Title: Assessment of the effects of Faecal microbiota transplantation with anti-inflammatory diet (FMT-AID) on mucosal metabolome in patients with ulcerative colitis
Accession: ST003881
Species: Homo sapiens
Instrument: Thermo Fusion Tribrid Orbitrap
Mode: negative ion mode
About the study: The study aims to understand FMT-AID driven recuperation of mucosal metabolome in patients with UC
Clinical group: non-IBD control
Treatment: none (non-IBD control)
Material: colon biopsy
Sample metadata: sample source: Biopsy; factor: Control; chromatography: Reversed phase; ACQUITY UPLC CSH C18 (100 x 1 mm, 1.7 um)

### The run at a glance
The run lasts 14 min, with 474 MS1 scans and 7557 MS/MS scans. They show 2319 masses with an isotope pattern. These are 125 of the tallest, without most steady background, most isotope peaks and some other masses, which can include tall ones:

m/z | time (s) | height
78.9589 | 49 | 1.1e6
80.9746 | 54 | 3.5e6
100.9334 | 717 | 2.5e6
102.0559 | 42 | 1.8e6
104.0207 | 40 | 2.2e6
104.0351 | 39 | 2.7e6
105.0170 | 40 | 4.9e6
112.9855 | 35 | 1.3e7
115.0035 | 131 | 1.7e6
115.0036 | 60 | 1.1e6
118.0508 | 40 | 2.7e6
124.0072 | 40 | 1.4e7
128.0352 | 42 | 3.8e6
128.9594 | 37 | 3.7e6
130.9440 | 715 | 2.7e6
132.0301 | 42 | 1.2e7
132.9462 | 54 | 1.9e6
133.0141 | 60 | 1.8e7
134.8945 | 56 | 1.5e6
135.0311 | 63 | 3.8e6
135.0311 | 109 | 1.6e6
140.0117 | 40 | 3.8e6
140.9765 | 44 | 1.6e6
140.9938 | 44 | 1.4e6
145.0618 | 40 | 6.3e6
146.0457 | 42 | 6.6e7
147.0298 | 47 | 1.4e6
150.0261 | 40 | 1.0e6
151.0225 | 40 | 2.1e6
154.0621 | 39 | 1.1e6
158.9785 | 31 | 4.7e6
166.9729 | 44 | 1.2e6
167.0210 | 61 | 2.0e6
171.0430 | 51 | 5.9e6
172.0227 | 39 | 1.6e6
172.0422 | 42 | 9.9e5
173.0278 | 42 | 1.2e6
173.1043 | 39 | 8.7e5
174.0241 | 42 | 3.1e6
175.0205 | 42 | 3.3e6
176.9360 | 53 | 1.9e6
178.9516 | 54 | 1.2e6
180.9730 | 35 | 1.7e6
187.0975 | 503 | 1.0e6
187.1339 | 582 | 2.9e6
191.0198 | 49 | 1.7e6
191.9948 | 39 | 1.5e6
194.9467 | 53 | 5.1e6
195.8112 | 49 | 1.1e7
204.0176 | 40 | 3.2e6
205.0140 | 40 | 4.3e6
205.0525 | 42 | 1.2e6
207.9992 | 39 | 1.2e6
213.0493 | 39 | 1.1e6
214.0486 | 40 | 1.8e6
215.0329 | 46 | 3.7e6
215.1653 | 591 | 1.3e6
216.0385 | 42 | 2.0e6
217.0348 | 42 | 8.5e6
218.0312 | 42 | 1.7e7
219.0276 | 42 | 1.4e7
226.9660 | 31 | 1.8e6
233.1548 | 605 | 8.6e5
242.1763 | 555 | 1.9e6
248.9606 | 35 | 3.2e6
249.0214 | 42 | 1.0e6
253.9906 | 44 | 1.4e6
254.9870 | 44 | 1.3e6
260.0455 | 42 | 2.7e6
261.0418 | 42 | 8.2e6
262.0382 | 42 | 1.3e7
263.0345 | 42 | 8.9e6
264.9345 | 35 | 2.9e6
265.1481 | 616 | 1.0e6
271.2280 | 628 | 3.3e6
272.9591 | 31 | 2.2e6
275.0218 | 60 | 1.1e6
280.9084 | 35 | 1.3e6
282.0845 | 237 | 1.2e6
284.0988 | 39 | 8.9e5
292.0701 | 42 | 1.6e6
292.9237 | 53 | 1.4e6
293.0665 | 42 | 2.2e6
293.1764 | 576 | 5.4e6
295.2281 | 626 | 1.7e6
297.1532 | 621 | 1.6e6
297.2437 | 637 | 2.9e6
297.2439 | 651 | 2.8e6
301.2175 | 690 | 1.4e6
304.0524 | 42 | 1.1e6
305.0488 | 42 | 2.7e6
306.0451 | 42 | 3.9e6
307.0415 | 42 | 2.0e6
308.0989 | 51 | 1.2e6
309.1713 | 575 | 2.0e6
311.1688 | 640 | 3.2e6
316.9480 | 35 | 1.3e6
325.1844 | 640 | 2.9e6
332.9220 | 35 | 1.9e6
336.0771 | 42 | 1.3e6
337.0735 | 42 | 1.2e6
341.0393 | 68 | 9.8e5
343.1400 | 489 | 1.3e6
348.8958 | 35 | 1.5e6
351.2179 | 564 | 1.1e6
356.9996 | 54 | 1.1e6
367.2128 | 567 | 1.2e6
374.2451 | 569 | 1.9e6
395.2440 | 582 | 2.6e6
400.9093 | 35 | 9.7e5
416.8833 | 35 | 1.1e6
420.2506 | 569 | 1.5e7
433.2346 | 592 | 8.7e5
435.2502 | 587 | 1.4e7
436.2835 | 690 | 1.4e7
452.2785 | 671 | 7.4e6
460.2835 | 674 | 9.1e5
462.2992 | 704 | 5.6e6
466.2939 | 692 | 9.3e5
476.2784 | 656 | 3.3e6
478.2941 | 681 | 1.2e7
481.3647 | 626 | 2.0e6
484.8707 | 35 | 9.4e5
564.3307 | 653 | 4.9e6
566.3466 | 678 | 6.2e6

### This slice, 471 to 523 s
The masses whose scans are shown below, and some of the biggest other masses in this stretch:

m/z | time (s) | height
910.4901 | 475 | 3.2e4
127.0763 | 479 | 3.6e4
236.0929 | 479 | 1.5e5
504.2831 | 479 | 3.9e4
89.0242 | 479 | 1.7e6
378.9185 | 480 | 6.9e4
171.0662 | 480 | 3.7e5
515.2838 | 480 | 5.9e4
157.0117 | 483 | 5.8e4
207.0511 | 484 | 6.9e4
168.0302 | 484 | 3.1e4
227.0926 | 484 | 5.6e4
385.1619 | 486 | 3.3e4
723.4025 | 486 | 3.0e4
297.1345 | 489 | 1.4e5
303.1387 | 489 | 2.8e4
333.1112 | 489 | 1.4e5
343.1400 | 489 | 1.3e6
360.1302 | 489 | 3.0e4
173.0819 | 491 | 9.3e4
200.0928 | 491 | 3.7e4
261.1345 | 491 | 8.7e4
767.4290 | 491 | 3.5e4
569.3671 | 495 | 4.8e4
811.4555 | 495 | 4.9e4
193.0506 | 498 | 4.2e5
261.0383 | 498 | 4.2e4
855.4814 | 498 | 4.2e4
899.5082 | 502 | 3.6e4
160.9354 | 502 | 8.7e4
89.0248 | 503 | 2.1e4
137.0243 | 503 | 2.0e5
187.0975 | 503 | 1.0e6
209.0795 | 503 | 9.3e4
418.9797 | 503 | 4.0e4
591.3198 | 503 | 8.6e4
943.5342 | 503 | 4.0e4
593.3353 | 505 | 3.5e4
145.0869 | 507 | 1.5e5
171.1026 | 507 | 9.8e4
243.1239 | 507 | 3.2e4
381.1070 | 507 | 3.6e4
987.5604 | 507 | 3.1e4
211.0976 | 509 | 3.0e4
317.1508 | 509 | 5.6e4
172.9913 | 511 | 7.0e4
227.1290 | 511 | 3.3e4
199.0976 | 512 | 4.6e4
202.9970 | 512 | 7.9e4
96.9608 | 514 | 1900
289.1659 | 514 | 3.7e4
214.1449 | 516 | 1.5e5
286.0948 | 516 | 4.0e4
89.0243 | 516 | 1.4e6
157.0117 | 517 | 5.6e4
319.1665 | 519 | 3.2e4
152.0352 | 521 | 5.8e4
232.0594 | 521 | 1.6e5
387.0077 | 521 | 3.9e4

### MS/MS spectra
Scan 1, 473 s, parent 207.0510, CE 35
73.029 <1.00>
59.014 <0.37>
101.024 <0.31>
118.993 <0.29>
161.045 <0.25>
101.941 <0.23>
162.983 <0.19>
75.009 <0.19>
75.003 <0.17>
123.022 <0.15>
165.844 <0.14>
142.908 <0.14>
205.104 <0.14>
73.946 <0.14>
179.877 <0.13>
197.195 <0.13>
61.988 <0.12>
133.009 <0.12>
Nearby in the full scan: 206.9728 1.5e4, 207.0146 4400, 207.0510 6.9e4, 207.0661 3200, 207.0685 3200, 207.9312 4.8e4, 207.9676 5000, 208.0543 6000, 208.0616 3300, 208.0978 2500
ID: Ion formula C7H11O7-; adduct and structure open. A better scan would help confirm this. Some main peaks are unassigned, so the spectrum may be mixed.

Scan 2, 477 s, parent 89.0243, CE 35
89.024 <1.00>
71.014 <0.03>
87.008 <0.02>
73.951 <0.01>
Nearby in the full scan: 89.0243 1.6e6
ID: Ion formula C3H5O3-; adduct and structure open.
Peak formulas, by exact mass: m/z 89.024 precursor; m/z 71.014 C3H3O2- (H2O lost)
Structure candidates for C3H6O3 [M-H]-, most likely first: Lactic acid, CC(O)C(=O)O 0.30; Dihydroxyacetone, O=C(CO)CO 0.04; 1,1-dihydroxypropan-2-one, CC(=O)C(O)O 0.03; none of these 0.63

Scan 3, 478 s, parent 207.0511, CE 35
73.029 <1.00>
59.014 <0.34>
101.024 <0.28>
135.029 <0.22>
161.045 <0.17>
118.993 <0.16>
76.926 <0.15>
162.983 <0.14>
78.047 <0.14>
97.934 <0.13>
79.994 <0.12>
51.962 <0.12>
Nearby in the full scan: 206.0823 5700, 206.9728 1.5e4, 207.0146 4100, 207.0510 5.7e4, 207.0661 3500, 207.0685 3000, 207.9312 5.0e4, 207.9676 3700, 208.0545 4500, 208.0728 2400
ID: Ion formula C7H11O7-; adduct and structure open.
Peak formulas, by exact mass: m/z 161.045 C6H9O5- (CH2O2 lost); m/z 135.029 C4H7O5- (C3H4O2 lost); m/z 101.024 C4H5O3-; m/z 78.047 C6H6-•; m/z 73.029 C3H5O2-; m/z 59.014 C2H3O2-

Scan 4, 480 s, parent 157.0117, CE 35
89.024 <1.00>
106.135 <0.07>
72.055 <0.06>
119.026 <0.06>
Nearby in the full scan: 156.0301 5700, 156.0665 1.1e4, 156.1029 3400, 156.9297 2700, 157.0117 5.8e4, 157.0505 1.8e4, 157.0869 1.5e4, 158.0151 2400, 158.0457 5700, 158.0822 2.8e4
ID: Ion formula C4H6NaO5-; adduct and structure open. Another ion of the same compound would help confirm this.
Peak formulas, by exact mass: m/z 89.024 C3H5O3- (CHNaO2 lost)

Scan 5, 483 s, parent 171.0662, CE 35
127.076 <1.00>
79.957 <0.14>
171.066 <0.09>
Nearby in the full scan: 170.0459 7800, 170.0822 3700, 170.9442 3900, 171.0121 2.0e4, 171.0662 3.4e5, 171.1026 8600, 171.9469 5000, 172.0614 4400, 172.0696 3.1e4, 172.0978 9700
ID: C8H11O4-; most likely C8H12O4 as [M-H]-. No structure assigned.
Peak formulas, by exact mass: m/z 171.066 precursor; m/z 127.076 C7H11O2- (CO2 lost)
Structure candidates for C8H12O4 [M-H]-, most likely first: 1,4-Cyclohexanedicarboxylic acid, O=C(O)C1CCC(C(=O)O)CC1 0.21; none of these 0.79

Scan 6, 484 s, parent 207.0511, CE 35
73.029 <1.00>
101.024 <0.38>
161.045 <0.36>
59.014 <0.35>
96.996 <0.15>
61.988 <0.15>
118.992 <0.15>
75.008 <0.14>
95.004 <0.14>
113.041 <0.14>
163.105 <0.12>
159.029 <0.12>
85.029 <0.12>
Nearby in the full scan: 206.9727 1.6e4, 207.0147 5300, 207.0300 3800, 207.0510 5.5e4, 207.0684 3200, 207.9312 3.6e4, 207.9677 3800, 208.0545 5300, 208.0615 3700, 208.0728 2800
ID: Ion formula C7H11O7-; adduct and structure open. Likely class: Organooxygen compounds.
Peak formulas, by exact mass: m/z 161.045 C6H9O5- (CH2O2 lost); m/z 159.029 C6H7O5- (CH4O2 lost); m/z 101.024 C4H5O3-; m/z 85.029 C4H5O2-; m/z 75.008 C2H3O3-; m/z 73.029 C3H5O2-; m/z 59.014 C2H3O2-

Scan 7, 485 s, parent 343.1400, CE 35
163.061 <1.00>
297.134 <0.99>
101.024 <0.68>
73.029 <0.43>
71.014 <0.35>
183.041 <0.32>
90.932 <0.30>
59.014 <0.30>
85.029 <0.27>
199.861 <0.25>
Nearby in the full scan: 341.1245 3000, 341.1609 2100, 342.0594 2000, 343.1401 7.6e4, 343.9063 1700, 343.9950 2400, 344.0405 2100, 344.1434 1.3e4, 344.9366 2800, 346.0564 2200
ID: Ion formula C16H23O8-; adduct and structure open.
Peak formulas, by exact mass: m/z 297.134 C15H21O6- (CH2O2 lost); m/z 163.061 C6H11O5-; m/z 101.024 C4H5O3-; m/z 85.029 C4H5O2-; m/z 73.029 C3H5O2-; m/z 71.014 C3H3O2-; m/z 59.014 C2H3O2-

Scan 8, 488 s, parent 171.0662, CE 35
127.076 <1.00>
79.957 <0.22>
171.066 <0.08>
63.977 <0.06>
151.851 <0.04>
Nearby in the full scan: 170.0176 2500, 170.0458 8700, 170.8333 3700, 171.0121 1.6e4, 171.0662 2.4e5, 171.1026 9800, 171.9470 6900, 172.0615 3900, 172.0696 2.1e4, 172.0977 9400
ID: C8H11O4-; most likely C8H12O4 as [M-H]-. No structure assigned.
Peak formulas, by exact mass: m/z 171.066 precursor; m/z 127.076 C7H11O2- (CO2 lost)
Structure candidates for C8H12O4 [M-H]-, most likely first: 1,4-Cyclohexanedicarboxylic acid, O=C(O)C1CCC(C(=O)O)CC1 0.23; 1,2-Cyclohexanedicarboxylic acid, O=C(O)C1CCCCC1C(=O)O 0.07; 1,3-Cyclohexanedicarboxylic acid, O=C(O)C1CCCC(C(=O)O)C1 0.06; cyclohexane-1,1-dicarboxylic acid, O=C(O)C1(C(=O)O)CCCCC1 0.03; none of these 0.61

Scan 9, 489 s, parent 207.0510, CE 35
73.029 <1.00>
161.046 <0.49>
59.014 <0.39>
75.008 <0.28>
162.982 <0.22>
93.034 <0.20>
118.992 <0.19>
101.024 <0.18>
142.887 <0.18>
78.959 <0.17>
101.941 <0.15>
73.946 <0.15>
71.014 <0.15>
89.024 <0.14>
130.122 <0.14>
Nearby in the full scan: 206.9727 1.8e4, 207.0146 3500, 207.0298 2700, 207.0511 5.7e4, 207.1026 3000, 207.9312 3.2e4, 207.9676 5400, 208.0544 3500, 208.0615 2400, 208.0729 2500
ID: Ion formula C7H11O7-; adduct and structure open. Likely class: Organooxygen compounds.
Peak formulas, by exact mass: m/z 161.046 C6H9O5- (CH2O2 lost); m/z 101.024 C4H5O3-; m/z 93.034 C6H5O-; m/z 89.024 C3H5O3-; m/z 75.008 C2H3O3-; m/z 73.029 C3H5O2-; m/z 71.014 C3H3O2-; m/z 59.014 C2H3O2-

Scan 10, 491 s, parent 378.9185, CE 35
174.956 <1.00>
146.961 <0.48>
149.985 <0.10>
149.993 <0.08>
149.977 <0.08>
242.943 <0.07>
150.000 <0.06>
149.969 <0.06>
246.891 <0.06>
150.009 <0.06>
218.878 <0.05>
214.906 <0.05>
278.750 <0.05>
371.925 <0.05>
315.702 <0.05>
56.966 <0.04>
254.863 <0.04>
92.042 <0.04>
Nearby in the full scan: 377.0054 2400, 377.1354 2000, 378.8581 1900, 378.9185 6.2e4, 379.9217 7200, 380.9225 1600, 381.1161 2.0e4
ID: Reads as inorganic or metal-containing ion.

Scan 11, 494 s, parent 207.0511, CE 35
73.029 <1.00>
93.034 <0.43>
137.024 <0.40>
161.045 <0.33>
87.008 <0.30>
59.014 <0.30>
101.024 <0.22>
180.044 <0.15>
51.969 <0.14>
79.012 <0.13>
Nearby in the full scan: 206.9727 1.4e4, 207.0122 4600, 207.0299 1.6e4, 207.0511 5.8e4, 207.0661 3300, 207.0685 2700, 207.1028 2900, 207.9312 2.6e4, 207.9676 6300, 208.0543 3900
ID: Ion formula C7H11O7-; adduct and structure open.
Peak formulas, by exact mass: m/z 161.045 C6H9O5- (CH2O2 lost); m/z 101.024 C4H5O3-; m/z 93.034 C6H5O-; m/z 87.008 C3H3O3-; m/z 73.029 C3H5O2-; m/z 59.014 C2H3O2-

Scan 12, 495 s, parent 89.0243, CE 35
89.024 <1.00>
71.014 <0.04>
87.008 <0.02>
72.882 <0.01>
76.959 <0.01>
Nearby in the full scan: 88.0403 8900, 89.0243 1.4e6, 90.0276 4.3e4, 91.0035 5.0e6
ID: Ion formula C3H5O3-; adduct and structure open.
Peak formulas, by exact mass: m/z 89.024 precursor; m/z 71.014 C3H3O2- (H2O lost)
Structure candidates for C3H6O3 [M-H]-, most likely first: Lactic acid, CC(O)C(=O)O 0.10; Dihydroxyacetone, O=C(CO)CO 0.09; none of these 0.81

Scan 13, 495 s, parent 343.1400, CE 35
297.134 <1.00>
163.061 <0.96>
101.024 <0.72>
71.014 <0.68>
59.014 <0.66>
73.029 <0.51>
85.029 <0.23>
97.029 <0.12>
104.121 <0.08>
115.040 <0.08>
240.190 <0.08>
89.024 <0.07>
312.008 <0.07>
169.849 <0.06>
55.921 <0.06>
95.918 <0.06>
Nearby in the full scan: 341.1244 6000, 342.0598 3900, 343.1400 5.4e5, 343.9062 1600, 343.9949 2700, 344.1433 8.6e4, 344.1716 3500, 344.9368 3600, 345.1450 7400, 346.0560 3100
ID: Ion formula C16H23O8-; adduct and structure open.
Peak formulas, by exact mass: m/z 297.134 C15H21O6- (CH2O2 lost); m/z 163.061 C6H11O5-; m/z 115.040 C5H7O3-; m/z 101.024 C4H5O3-; m/z 97.029 C5H5O2-; m/z 89.024 C3H5O3-; m/z 85.029 C4H5O2-; m/z 73.029 C3H5O2-; m/z 71.014 C3H3O2-; m/z 59.014 C2H3O2-

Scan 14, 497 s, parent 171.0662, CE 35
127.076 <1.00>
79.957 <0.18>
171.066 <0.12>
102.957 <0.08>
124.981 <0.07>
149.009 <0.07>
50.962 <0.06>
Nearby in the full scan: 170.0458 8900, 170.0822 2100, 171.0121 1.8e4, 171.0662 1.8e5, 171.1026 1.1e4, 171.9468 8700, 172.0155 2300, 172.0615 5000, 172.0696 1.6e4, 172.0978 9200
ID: C8H11O4-; most likely C8H12O4 as [M-H]-. No structure assigned.
Peak formulas, by exact mass: m/z 171.066 precursor; m/z 127.076 C7H11O2- (CO2 lost)
Structure candidates for C8H12O4 [M-H]-, most likely first: 1,4-Cyclohexanedicarboxylic acid, O=C(O)C1CCC(C(=O)O)CC1 0.10; none of these 0.90

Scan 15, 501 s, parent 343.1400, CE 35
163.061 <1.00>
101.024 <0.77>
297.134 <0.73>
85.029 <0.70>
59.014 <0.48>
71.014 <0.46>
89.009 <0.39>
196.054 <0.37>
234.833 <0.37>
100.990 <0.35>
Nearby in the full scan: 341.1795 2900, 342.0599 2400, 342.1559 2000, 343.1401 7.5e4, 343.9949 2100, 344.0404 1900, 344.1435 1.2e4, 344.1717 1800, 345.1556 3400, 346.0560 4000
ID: Ion formula C16H23O8-; adduct and structure open.
Peak formulas, by exact mass: m/z 297.134 C15H21O6- (CH2O2 lost); m/z 163.061 C6H11O5-; m/z 101.024 C4H5O3-; m/z 85.029 C4H5O2-; m/z 71.014 C3H3O2-; m/z 59.014 C2H3O2-

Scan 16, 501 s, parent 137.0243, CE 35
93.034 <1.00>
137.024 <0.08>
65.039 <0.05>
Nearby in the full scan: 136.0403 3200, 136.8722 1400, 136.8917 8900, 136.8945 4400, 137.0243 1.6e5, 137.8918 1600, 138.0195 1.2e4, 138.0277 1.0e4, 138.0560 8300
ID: C7H5O3-; most likely C7H6O3 as [M-H]-. No structure assigned.
Peak formulas, by exact mass: m/z 137.024 precursor; m/z 93.034 C6H5O- (CO2 lost); m/z 65.039 C5H5- (C2O3 lost)
Structure candidates for C7H6O3 [M-H]-, most likely first: Salicylic acid, O=C(O)c1ccccc1O 0.39; 4-Hydroxybenzoic acid, O=C(O)c1ccc(O)cc1 0.13; 5-oxocyclohexa-1,3-diene-1-carboxylic acid, O=C1C=CC=C(C(=O)O)C1 0.04; none of these 0.44

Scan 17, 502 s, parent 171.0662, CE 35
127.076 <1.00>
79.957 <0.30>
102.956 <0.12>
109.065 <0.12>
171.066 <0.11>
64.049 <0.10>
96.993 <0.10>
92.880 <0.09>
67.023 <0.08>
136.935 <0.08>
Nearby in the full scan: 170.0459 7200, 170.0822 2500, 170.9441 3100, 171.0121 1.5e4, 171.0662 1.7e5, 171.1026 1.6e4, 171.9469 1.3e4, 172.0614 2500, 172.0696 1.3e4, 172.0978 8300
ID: C8H11O4-; most likely C8H12O4 as [M-H]-. No structure assigned.
Peak formulas, by exact mass: m/z 171.066 precursor; m/z 127.076 C7H11O2- (CO2 lost); m/z 109.065 C7H9O- (CH2O3 lost); m/z 96.993 C4HO3- (C4H10O lost)

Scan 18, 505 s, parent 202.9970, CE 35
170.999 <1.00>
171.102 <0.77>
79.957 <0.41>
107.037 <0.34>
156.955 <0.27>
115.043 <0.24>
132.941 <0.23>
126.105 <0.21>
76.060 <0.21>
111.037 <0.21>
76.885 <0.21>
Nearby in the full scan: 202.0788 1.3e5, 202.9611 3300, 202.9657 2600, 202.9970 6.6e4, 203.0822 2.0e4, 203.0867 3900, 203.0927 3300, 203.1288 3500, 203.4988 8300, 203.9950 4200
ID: Losses from the precursor: C2H6O to 156.955.

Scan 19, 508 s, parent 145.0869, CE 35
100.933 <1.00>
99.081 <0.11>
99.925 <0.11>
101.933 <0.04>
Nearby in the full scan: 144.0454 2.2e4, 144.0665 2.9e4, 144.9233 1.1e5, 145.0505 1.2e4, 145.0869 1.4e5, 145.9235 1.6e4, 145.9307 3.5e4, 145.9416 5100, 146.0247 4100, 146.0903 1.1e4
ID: Losses from the precursor: CH2O2 to 99.081.

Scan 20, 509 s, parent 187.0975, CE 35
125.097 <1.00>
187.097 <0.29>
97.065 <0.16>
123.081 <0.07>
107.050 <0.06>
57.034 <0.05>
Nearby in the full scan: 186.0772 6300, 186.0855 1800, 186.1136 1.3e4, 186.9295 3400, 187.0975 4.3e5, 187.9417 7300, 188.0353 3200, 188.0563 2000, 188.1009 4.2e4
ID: [M-H]- of Azelaic acid (C9H16O4); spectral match. O=C(O)CCCCCCCC(=O)O In shorthand, FA 9:1;O2.
Peak formulas, by exact mass: m/z 187.097 precursor; m/z 125.097 C8H13O- (CH2O3 lost); m/z 123.081 C8H11O- (CH2O2 + H2O lost); m/z 97.065 C6H9O- (C3H6O3 lost); m/z 57.034 C3H5O-

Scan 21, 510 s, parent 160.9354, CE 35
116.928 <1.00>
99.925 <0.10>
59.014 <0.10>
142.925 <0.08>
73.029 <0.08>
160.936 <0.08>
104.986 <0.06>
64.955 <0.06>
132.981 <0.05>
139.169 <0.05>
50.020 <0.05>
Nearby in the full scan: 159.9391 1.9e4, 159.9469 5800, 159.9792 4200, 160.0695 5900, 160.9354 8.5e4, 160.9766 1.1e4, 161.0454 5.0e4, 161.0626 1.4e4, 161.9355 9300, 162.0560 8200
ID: Reads as inorganic or metal-containing ion. The spectrum may be mixed.

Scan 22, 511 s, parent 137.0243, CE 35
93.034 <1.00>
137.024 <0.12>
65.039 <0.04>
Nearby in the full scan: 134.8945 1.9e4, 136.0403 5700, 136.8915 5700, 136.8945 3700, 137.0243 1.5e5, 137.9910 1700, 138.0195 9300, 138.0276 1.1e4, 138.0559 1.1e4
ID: C7H5O3-; most likely C7H6O3 as [M-H]-. No structure assigned.
Peak formulas, by exact mass: m/z 137.024 precursor; m/z 93.034 C6H5O- (CO2 lost); m/z 65.039 C5H5- (C2O3 lost)
Structure candidates for C7H6O3 [M-H]-, most likely first: Salicylic acid, O=C(O)c1ccccc1O 0.41; 4-Hydroxybenzoic acid, O=C(O)c1ccc(O)cc1 0.10; 3-(furan-3-yl)prop-2-enoic acid, O=C(O)C=Cc1ccoc1 0.03; none of these 0.46

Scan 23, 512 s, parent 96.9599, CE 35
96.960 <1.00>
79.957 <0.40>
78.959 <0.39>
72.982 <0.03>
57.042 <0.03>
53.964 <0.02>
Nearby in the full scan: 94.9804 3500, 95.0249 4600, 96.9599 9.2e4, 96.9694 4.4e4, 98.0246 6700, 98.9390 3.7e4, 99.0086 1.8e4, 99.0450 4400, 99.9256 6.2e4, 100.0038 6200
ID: Ion formula HO4S-; adduct and structure open. May be an in-source fragment.

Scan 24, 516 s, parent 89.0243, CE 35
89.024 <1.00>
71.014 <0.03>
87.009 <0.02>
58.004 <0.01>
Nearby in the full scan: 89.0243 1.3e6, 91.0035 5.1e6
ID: Ion formula C3H5O3-; adduct and structure open.
Peak formulas, by exact mass: m/z 89.024 precursor; m/z 71.014 C3H3O2- (H2O lost)

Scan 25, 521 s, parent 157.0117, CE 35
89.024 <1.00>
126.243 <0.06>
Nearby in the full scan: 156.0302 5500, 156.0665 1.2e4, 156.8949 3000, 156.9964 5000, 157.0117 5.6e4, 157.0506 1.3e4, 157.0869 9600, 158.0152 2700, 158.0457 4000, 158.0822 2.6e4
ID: [M-H+HCOONa]- of C3H6O3; best candidate, uncertain: Lactic acid, CC(O)C(=O)O. Another ion of the same compound would help confirm this.
Peak formulas, by exact mass: m/z 89.024 C3H5O3- (CHNaO2 lost)

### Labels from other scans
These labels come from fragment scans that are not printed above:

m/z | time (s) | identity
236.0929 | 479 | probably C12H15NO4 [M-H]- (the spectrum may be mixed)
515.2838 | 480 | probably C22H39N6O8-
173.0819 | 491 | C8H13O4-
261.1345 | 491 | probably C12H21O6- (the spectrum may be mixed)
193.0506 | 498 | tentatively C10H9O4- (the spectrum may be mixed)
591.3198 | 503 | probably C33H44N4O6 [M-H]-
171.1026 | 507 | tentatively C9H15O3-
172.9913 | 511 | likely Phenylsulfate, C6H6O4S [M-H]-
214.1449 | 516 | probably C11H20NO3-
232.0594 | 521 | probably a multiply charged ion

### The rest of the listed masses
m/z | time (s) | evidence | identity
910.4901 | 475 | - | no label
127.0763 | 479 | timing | probably an in-source fragment of the molecule that gives 171.0662 (C8H12O4)
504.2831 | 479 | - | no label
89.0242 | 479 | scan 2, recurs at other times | C3H5O3- (perhaps background, or a peak's tail)
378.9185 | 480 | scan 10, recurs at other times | probably an inorganic or metal-containing ion (perhaps background, or a peak's tail)
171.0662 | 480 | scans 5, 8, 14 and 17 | probably C8H12O4 [M-H]-
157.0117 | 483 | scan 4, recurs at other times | probably C4H6NaO5- (perhaps background, or a peak's tail)
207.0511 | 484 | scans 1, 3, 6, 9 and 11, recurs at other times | probably C7H11O7- (the spectrum may be mixed) (perhaps background, or a peak's tail)
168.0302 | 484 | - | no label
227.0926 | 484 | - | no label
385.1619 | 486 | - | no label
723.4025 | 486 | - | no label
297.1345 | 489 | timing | probably [M-H]- of the molecule that gives 343.1400 (C15H22O6)
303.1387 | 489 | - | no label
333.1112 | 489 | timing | probably [M+Cl]- of the molecule that gives 343.1400 (C15H22O6)
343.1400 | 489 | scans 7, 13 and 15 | C16H23O8-, which with 297.1345, 333.1112 and 360.1302 fits [M+HCOO]- of C15H22O6
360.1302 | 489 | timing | probably [M+NO3]- of the molecule that gives 343.1400 (C15H22O6)
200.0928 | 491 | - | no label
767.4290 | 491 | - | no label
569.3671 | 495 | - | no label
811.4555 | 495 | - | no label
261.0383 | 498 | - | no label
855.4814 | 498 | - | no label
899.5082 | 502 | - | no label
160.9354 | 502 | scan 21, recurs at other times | probably an inorganic or metal-containing ion (perhaps background, or a peak's tail)
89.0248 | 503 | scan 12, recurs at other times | C3H5O3- (perhaps background, or a peak's tail)
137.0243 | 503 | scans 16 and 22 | probably C7H6O3 [M-H]-
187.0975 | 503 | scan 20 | putatively Azelaic acid, C9H16O4 [M-H]-
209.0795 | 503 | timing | probably [M+Na-2H]- of the molecule that gives 187.0975 (putatively Azelaic acid)
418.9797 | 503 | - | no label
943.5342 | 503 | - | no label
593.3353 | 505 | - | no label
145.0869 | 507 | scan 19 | no label
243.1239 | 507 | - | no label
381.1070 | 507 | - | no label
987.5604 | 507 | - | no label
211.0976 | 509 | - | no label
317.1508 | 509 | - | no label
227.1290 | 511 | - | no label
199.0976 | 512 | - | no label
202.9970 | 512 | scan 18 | no label
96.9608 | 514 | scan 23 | probably HO4S-
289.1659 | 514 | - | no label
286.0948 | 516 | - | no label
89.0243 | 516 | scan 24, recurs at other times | C3H5O3- (perhaps background, or a peak's tail)
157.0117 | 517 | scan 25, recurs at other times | tentatively Lactic acid, C3H6O3 [M-H+HCOONa]- (perhaps background, or a peak's tail)
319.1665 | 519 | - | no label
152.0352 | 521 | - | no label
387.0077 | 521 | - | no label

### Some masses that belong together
- At 480 s, 2 masses probably come from one molecule, C8H12O4: 171.0662 [M-H]- and 127.0763 fragment.
- At 489 s, 4 masses probably come from one molecule, C15H22O6: 343.1400 [M+HCOO]-, 297.1345 [M-H]-, 333.1112 [M+Cl]- and 360.1302 [M+NO3]-.
- At 503 s, 2 masses probably come from one molecule, putatively Azelaic acid (C9H16O4): 187.0975 [M-H]- and 209.0795 [M+Na-2H]-.